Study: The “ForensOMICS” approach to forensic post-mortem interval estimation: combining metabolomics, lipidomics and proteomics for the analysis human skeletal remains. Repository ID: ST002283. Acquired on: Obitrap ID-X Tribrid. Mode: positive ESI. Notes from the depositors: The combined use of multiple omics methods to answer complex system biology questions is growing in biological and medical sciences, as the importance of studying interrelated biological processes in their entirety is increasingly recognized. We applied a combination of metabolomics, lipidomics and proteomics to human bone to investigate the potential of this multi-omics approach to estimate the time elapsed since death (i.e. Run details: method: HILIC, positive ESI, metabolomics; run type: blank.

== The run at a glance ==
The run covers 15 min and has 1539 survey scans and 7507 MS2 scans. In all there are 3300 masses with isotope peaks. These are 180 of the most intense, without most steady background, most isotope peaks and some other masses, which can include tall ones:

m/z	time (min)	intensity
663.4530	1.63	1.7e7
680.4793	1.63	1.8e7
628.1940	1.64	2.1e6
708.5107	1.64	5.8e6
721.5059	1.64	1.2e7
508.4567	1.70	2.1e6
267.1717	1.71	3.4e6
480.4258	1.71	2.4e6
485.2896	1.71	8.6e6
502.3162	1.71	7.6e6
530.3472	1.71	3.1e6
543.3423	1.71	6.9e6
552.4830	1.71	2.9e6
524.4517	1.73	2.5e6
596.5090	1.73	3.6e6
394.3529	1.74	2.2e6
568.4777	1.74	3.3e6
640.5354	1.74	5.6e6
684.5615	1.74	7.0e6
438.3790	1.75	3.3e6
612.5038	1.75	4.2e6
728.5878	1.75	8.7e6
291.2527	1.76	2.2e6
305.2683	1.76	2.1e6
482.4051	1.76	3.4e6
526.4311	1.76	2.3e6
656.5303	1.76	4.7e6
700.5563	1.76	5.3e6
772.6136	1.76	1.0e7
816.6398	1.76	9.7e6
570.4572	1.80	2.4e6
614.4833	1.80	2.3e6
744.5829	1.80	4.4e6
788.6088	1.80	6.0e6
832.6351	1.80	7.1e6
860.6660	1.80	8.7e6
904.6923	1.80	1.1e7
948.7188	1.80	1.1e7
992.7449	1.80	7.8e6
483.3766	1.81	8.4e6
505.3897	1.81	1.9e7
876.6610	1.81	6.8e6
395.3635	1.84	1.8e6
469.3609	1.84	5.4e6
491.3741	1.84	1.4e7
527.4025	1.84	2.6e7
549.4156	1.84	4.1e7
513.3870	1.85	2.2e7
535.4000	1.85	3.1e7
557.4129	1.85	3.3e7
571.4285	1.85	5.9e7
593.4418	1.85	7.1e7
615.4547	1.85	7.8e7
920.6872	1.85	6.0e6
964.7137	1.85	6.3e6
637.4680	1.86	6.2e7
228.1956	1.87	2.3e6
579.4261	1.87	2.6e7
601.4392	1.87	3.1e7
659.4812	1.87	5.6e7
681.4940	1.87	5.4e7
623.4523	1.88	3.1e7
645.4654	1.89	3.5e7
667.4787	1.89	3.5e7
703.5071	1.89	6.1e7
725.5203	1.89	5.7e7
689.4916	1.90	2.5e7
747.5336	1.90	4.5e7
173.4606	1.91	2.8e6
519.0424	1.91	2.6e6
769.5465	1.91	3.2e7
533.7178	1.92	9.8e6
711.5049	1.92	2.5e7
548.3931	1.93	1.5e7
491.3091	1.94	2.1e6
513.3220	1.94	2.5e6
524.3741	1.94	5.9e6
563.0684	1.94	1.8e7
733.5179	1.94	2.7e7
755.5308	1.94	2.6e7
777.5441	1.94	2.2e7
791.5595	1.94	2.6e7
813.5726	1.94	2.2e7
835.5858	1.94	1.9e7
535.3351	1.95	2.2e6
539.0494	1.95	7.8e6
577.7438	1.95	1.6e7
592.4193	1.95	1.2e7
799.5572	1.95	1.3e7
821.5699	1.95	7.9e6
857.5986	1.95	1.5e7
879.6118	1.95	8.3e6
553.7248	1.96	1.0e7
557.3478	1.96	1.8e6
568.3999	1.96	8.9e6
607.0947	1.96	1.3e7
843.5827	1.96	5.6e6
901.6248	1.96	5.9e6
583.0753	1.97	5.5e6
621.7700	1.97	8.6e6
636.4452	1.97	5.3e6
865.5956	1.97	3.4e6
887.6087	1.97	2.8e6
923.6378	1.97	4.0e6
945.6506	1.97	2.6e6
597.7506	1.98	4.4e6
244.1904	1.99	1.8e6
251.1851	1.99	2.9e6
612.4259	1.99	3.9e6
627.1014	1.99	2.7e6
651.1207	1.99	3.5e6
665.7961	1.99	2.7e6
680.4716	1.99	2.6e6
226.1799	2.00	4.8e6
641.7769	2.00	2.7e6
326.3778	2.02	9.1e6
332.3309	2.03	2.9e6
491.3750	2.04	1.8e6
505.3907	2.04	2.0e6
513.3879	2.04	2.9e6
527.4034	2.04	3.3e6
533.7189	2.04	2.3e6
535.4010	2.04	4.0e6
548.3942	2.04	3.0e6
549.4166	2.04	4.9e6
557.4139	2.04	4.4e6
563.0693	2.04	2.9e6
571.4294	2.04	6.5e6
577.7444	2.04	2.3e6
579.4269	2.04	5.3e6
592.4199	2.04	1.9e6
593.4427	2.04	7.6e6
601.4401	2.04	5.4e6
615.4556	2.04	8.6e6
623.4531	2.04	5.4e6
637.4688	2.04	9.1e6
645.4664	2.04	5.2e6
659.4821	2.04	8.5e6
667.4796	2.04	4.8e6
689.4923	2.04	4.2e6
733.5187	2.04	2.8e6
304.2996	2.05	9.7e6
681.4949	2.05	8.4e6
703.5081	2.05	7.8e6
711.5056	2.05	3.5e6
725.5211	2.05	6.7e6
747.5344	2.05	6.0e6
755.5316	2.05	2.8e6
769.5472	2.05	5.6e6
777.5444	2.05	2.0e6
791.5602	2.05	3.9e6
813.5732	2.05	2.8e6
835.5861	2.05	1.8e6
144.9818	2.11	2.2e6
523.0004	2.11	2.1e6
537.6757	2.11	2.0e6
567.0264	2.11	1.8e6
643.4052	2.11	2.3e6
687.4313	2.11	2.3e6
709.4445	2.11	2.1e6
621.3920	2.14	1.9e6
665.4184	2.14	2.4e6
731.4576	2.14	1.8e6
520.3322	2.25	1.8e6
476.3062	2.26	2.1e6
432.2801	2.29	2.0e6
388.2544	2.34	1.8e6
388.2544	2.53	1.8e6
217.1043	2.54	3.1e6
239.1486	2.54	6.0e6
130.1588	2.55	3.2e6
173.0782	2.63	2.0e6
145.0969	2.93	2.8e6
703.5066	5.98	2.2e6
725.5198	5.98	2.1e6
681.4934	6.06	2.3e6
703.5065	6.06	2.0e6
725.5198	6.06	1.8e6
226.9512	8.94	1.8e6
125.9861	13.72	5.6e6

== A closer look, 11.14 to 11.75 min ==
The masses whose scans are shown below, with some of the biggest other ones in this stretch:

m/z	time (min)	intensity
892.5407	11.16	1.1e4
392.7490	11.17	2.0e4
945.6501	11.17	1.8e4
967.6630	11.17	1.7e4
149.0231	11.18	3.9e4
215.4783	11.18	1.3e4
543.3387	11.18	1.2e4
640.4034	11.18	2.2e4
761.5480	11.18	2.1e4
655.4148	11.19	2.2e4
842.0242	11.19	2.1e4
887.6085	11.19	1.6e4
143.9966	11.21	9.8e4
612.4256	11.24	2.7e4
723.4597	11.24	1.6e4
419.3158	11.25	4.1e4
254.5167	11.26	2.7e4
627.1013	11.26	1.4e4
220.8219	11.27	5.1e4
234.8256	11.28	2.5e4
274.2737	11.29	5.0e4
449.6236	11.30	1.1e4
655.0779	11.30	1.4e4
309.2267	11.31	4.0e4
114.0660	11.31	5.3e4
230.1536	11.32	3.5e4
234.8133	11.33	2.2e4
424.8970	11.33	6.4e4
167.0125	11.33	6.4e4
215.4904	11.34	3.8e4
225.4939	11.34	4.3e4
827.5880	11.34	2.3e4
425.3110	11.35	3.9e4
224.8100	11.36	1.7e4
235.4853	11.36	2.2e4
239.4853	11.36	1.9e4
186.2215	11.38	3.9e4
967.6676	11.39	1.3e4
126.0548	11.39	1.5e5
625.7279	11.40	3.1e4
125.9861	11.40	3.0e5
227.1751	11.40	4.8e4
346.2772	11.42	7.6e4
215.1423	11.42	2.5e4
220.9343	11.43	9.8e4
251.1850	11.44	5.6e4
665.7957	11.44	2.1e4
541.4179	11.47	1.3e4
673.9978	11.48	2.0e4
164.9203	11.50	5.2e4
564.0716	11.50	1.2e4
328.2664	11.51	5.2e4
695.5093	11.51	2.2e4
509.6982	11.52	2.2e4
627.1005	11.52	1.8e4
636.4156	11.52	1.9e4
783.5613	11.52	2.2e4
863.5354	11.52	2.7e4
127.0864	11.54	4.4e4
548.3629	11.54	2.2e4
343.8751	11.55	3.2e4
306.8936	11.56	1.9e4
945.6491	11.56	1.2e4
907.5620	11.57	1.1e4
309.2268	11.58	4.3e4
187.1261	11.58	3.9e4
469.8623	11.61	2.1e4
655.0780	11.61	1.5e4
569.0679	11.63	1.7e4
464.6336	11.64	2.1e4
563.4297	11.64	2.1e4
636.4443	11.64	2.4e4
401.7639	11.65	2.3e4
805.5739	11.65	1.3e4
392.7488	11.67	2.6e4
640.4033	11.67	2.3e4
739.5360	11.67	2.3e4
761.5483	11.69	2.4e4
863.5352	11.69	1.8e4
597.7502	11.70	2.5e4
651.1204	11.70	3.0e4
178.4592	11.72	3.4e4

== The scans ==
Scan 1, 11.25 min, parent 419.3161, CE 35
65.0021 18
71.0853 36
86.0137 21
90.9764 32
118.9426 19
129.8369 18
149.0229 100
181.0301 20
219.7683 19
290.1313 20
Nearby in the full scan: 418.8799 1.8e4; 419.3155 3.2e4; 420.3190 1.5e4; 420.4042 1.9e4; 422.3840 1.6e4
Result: The ion is C26H43O4+.
Possible structures for C26H42O4 [M+H]+ (probability):
Diisononyl phthalate, CC(C)CCCCCCOC(=O)c1ccccc1C(=O)OCCCCCCC(C)C: 0.26
bis(2,6-dimethylheptyl) benzene-1,2-dicarboxylate, CC(C)CCCC(C)COC(=O)c1ccccc1C(=O)OCC(C)CCCC(C)C: 0.07
Dinonyl phthalate, CCCCCCCCCOC(=O)c1ccccc1C(=O)OCCCCCCCCC: 0.05
Octyl decyl phthalate, CCCCCCCCCCOC(=O)c1ccccc1C(=O)OCCCCCCCC: 0.05
bis(4,5-dimethylheptyl) benzene-1,2-dicarboxylate, CCC(C)C(C)CCCOC(=O)c1ccccc1C(=O)OCCCC(C)C(C)CC: 0.03
none of these: 0.54
Fragment ions:
65.0021: C4HO+
71.0853: C5H11+
149.0229: C8H5O3+

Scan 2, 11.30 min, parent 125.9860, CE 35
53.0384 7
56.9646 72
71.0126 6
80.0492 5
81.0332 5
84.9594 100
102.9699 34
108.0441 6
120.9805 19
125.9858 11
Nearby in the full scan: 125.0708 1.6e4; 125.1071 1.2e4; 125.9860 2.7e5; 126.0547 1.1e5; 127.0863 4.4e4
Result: Likely calcium adduct ion: CaC3H4NO2+.

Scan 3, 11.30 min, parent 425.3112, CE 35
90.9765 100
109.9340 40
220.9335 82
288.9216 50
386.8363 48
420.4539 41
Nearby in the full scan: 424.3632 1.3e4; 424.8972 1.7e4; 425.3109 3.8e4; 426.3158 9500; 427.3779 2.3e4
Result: Best ion formula, uncertain: C21H45O8+. This scan alone may not settle the call. Some main peaks are unassigned, so the spectrum may be mixed.

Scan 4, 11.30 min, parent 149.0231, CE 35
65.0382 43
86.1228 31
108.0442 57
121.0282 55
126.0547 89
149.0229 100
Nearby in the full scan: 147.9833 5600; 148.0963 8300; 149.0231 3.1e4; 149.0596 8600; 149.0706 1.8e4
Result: Best ion formula, uncertain: C8H5O3+.

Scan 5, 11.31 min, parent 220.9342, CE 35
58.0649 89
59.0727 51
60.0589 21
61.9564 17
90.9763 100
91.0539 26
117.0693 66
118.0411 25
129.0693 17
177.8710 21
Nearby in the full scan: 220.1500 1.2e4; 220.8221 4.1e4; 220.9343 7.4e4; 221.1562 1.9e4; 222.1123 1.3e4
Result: Formula: undetermined. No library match.

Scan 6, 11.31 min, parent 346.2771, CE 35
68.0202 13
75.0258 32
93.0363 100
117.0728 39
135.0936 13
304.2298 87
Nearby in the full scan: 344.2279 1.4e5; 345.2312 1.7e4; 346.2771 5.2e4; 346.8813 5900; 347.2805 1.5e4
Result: Neutral losses: C3H6 to 304.2298. Ranked ion formulas (unconfirmed): C19H40NO2S+ 0.18. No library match.

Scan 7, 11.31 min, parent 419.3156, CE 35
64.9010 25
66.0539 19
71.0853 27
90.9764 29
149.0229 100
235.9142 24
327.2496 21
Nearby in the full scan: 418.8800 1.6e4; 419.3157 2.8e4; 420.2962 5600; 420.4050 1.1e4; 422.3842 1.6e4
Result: Best ion formula, uncertain: C26H43O4+.
Possible structures for C26H42O4 [M+H]+ (probability):
Diisononyl phthalate, CC(C)CCCCCCOC(=O)c1ccccc1C(=O)OCCCCCCC(C)C: 0.26
none of these: 0.74
Fragment ions:
71.0853: C5H11+
149.0229: C8H5O3+
327.2496: C19H35O4+ (loss of C7H8)

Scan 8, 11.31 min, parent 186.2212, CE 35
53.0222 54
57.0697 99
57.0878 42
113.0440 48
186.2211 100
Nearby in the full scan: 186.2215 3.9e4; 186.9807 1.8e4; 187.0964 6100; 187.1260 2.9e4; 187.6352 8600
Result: Best ion formula, uncertain: C12H28N+.

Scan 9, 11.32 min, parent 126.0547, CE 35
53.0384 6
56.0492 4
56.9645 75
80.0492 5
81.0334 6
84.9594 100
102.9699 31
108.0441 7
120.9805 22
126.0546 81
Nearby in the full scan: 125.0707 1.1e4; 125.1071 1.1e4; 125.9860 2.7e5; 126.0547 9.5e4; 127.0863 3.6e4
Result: The ion is C6H8NO2+. This scan alone may not settle the call. Some main peaks are unassigned, so the spectrum may be mixed. The spectrum may be mixed.

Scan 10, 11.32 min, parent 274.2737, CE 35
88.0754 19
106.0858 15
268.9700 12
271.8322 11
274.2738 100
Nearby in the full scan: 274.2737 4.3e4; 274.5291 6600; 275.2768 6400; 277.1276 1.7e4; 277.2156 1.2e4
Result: Best ion formula, uncertain: C16H36NO2+.
Fragment ions:
88.0754: C4H10NO+
106.0858: C4H12NO2+
274.2738: C16H36NO2+ precursor

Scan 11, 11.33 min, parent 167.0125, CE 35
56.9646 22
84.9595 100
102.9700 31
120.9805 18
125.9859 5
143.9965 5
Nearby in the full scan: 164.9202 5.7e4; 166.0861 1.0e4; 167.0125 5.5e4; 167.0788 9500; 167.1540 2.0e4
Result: Reads as inorganic or metal-containing ion.

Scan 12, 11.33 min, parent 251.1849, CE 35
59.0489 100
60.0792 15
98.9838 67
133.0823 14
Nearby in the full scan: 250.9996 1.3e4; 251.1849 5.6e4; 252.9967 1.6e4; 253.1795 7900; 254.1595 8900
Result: Best ion formula, uncertain: C12H27O5+. This scan alone may not settle the call.
Possible structures for C12H26O5 [M+H]+ (probability):
Tetrapropylene glycol, CC(O)COC(C)COC(C)COC(C)CO: 0.33
CC(O)COC(C)COCC(C)OCC(C)O: 0.03
none of these: 0.64
Fragment ions:
59.0489: C3H7O+

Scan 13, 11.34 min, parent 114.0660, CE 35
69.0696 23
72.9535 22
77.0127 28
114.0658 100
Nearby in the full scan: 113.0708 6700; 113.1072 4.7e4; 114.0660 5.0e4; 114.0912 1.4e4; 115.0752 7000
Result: The ion is C4H8N3O+. This scan alone may not settle the call.

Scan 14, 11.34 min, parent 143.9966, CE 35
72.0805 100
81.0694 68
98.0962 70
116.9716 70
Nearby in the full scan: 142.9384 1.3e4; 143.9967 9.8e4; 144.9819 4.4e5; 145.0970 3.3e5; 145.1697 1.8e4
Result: Reads as inorganic or metal-containing ion. This scan alone may not settle the call.

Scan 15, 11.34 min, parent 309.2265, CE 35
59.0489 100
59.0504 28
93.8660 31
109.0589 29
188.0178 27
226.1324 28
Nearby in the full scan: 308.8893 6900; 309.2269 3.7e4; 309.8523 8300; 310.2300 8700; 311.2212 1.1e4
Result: Tentatively PPG (5), CC(O)COC(C)COC(C)COC(C)COC(C)CO (C15H32O6, [M+H]+). This scan alone may not settle the call.
Possible structures for C15H32O6 [M+H]+ (probability):
PPG (5), CC(O)COC(C)COC(C)COC(C)COC(C)CO: 0.55
1,2,3-Tris((1-ethoxy)ethoxy)propane, CCOC(C)OCC(COC(C)OCC)OC(C)OCC: 0.03
none of these: 0.42
Fragment ions:
59.0489: C3H7O+
59.0504: C3H7O+

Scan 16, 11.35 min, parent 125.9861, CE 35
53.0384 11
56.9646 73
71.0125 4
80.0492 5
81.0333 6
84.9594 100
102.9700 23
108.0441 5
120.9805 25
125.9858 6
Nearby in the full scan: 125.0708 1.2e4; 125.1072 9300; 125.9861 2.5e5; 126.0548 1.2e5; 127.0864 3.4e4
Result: Likely calcium adduct ion: CaC3H4NO2+.

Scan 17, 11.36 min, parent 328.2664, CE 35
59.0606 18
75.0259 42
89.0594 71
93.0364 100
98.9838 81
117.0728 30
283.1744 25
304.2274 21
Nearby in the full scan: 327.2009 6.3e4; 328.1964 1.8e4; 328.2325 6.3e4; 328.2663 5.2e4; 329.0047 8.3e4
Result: Formula: undetermined. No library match. The spectrum may be mixed.

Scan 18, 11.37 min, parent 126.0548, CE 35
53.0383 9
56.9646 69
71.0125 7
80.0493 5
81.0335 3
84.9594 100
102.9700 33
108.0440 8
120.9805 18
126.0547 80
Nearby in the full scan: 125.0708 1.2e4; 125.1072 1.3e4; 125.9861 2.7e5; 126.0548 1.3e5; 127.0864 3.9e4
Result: The ion is C6H8NO2+. This scan alone may not settle the call. Some main peaks are unassigned, so the spectrum may be mixed. The spectrum may be mixed.

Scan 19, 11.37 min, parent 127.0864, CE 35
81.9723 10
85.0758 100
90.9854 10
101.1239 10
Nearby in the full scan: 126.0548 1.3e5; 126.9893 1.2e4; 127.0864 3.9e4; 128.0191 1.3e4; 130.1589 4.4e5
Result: Ion C6H11N2O+, likely [M+H]+ of C6H10N2O; structure open.
Fragment ions:
85.0758: C4H9N2+ (loss of C2H2O)

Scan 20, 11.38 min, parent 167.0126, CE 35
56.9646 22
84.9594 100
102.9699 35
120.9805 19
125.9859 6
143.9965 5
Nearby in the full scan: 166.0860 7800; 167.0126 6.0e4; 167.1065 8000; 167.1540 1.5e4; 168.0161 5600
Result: Reads as inorganic or metal-containing ion.

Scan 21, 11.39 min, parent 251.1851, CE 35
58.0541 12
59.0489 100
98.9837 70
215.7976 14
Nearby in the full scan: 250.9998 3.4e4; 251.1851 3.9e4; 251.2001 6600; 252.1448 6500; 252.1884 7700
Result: The ion is C12H27O5+. This scan alone may not settle the call. The spectrum may be mixed.
Possible structures for C12H26O5 [M+H]+ (probability):
Tetrapropylene glycol, CC(O)COC(C)COC(C)COC(C)CO: 0.32
CC(O)COC(C)COCC(C)OCC(C)O: 0.04
none of these: 0.64
Fragment ions:
59.0489: C3H7O+

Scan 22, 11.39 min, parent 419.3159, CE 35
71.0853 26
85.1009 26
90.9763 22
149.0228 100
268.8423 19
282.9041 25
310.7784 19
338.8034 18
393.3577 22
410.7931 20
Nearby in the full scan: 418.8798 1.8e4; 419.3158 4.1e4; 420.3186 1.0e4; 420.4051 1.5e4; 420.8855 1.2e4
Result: Best ion formula, uncertain: C26H43O4+. Some main peaks are unassigned, so the spectrum may be mixed.

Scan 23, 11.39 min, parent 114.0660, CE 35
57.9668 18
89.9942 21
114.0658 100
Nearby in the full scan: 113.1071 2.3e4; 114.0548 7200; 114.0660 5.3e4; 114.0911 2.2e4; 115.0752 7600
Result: The ion is C4H8N3O+. This scan alone may not settle the call.

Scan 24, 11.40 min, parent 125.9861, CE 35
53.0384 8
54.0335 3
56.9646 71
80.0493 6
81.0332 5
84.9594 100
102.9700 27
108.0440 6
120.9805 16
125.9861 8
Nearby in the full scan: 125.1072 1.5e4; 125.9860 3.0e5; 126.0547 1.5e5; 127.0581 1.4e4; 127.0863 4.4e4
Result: Likely calcium adduct ion: CaC3H4NO2+.

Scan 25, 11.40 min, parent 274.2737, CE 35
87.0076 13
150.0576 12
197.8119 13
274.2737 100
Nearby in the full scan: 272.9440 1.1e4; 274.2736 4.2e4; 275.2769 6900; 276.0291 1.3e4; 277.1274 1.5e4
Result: The ion is C16H36NO2+. This scan alone may not settle the call.

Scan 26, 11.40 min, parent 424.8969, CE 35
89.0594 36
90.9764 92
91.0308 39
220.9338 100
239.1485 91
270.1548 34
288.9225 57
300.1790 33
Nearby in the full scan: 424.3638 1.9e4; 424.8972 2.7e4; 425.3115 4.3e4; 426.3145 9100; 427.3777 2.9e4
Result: Reads as inorganic or metal-containing ion. The spectrum may be mixed.

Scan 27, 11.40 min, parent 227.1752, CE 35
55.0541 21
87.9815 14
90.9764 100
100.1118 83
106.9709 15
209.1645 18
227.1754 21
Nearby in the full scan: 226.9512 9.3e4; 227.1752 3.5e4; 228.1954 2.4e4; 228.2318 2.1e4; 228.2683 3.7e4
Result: Best ion formula, uncertain: C12H23N2O2+. This scan alone may not settle the call. The spectrum may be mixed.

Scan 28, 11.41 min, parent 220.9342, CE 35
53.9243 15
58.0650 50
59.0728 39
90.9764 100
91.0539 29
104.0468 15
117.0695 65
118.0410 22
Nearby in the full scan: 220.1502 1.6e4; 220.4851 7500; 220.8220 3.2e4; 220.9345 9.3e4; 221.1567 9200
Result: Formula: undetermined. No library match.

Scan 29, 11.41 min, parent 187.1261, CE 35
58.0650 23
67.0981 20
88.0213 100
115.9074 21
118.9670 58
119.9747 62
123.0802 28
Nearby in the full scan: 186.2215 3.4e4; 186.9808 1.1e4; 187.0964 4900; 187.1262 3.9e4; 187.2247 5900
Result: The ion is C9H19N2S+. This scan alone may not settle the call. Some main peaks are unassigned, so the spectrum may be mixed.

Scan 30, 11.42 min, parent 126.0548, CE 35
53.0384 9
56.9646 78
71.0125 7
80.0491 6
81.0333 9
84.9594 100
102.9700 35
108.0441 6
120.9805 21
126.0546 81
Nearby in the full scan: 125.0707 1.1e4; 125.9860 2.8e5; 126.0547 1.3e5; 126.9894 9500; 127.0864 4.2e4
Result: The ion is C6H8NO2+. Some main peaks are unassigned, so the spectrum may be mixed. The spectrum may be mixed.

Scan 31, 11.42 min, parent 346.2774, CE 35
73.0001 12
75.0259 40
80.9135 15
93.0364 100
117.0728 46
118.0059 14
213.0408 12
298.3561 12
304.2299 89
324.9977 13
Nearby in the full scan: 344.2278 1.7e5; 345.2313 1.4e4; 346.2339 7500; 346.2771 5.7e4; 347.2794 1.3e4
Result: Best ion formula, uncertain: C19H40NO2S+. This scan alone may not settle the call.
Fragment ions:
75.0259: C3H7S+
93.0364: C3H9OS+
117.0728: C6H13S+
304.2299: C16H34NO2S+ (loss of C3H6)

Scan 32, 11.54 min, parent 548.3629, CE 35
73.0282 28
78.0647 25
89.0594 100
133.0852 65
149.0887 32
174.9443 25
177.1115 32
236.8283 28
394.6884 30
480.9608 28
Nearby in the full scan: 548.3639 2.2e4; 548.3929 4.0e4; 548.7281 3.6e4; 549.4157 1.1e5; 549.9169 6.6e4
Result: Best ion formula, uncertain: C24H54NO12+. The call may need more than this one scan. The spectrum may be mixed.
Fragment ions:
73.0282: C3H5O2+
89.0594: C4H9O2+
133.0852: C6H13O3+
177.1115: C8H17O4+

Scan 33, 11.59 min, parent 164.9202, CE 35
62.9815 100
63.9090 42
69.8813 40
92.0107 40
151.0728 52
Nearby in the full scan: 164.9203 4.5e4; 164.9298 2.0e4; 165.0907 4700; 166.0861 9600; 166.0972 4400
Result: Reads as inorganic or metal-containing ion.

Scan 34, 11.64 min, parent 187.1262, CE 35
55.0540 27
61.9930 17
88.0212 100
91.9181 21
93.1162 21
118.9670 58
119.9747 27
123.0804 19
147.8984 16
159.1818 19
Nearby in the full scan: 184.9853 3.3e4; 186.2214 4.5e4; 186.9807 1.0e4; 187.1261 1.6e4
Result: The ion is C9H19N2S+. This scan alone may not settle the call. Some main peaks are unassigned, so the spectrum may be mixed.

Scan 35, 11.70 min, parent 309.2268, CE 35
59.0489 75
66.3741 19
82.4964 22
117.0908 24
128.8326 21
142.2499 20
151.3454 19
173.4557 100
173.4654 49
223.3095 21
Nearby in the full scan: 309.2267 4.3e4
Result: Best ion formula, uncertain: C15H33O6+. Some main peaks are unassigned, so the spectrum may be mixed.

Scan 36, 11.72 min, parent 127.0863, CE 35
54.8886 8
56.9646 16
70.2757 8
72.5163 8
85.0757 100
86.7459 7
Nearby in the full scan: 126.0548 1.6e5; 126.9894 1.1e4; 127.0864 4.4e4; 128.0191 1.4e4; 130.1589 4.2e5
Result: Ion C6H11N2O+, likely [M+H]+ of C6H10N2O; structure open.
Fragment ions:
85.0757: C4H9N2+ (loss of C2H2O)

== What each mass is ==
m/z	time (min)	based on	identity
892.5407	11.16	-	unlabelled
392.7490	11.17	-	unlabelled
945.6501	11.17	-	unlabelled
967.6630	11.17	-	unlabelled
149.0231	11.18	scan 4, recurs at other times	tentatively C8H5O3+ (perhaps background, or a peak's tail)
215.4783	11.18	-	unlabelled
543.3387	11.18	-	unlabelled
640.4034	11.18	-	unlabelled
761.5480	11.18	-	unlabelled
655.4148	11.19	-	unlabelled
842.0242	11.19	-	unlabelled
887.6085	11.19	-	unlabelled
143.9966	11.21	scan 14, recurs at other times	probably an inorganic or metal-containing ion (perhaps background, or a peak's tail)
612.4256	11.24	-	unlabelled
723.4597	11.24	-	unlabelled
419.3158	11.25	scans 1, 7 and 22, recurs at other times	C26H43O4+ (perhaps background, or a peak's tail)
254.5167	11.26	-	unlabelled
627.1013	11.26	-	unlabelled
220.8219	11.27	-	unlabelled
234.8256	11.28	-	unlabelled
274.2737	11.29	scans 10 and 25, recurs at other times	tentatively C16H36NO2+ (perhaps background, or a peak's tail)
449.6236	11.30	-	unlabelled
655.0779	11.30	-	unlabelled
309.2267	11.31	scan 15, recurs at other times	tentatively PPG (5), C15H32O6 [M+H]+, usually a lab contaminant (perhaps background, or a peak's tail)
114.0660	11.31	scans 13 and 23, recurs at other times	probably C4H8N3O+ (perhaps background, or a peak's tail)
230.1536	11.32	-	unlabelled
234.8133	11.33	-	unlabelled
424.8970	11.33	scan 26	probably an inorganic or metal-containing ion
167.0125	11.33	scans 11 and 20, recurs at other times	probably an inorganic or metal-containing ion (perhaps background, or a peak's tail)
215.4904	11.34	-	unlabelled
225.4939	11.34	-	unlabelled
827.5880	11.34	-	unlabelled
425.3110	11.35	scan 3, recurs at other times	tentatively C21H45O8+ (the spectrum may be mixed) (perhaps background, or a peak's tail)
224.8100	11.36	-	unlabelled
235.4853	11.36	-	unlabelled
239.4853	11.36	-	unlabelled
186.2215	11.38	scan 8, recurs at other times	tentatively C12H28N+ (perhaps background, or a peak's tail)
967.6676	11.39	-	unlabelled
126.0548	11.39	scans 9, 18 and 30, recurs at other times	probably C6H8NO2+ (the spectrum may be mixed) (perhaps background, or a peak's tail)
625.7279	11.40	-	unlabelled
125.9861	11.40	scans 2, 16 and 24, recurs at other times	probably a calcium adduct ion (perhaps background, or a peak's tail)
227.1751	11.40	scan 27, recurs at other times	tentatively C12H23N2O2+ (the spectrum may be mixed) (perhaps background, or a peak's tail)
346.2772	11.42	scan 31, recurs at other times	tentatively C19H40NO2S+ (perhaps background, or a peak's tail)
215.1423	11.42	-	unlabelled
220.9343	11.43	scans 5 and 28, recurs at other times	unlabelled (perhaps background, or a peak's tail)
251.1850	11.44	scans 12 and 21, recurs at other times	tentatively C12H27O5+ (perhaps background, or a peak's tail)
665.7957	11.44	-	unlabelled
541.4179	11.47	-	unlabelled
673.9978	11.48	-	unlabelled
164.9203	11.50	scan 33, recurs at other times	probably an inorganic or metal-containing ion (perhaps background, or a peak's tail)
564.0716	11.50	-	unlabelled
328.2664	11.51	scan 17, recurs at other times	unlabelled (perhaps background, or a peak's tail)
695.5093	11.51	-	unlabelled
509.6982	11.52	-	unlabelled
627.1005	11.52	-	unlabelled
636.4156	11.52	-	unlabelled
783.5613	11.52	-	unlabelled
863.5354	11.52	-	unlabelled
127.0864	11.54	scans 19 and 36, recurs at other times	probably C6H10N2O [M+H]+ (perhaps background, or a peak's tail)
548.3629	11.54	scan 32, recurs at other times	tentatively C24H54NO12+ (the spectrum may be mixed) (perhaps background, or a peak's tail)
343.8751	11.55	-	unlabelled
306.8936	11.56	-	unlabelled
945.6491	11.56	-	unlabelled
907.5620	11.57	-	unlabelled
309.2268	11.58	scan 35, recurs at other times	tentatively C15H33O6+ (the spectrum may be mixed) (perhaps background, or a peak's tail)
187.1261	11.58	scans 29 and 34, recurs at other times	probably C9H19N2S+ (the spectrum may be mixed) (perhaps background, or a peak's tail)
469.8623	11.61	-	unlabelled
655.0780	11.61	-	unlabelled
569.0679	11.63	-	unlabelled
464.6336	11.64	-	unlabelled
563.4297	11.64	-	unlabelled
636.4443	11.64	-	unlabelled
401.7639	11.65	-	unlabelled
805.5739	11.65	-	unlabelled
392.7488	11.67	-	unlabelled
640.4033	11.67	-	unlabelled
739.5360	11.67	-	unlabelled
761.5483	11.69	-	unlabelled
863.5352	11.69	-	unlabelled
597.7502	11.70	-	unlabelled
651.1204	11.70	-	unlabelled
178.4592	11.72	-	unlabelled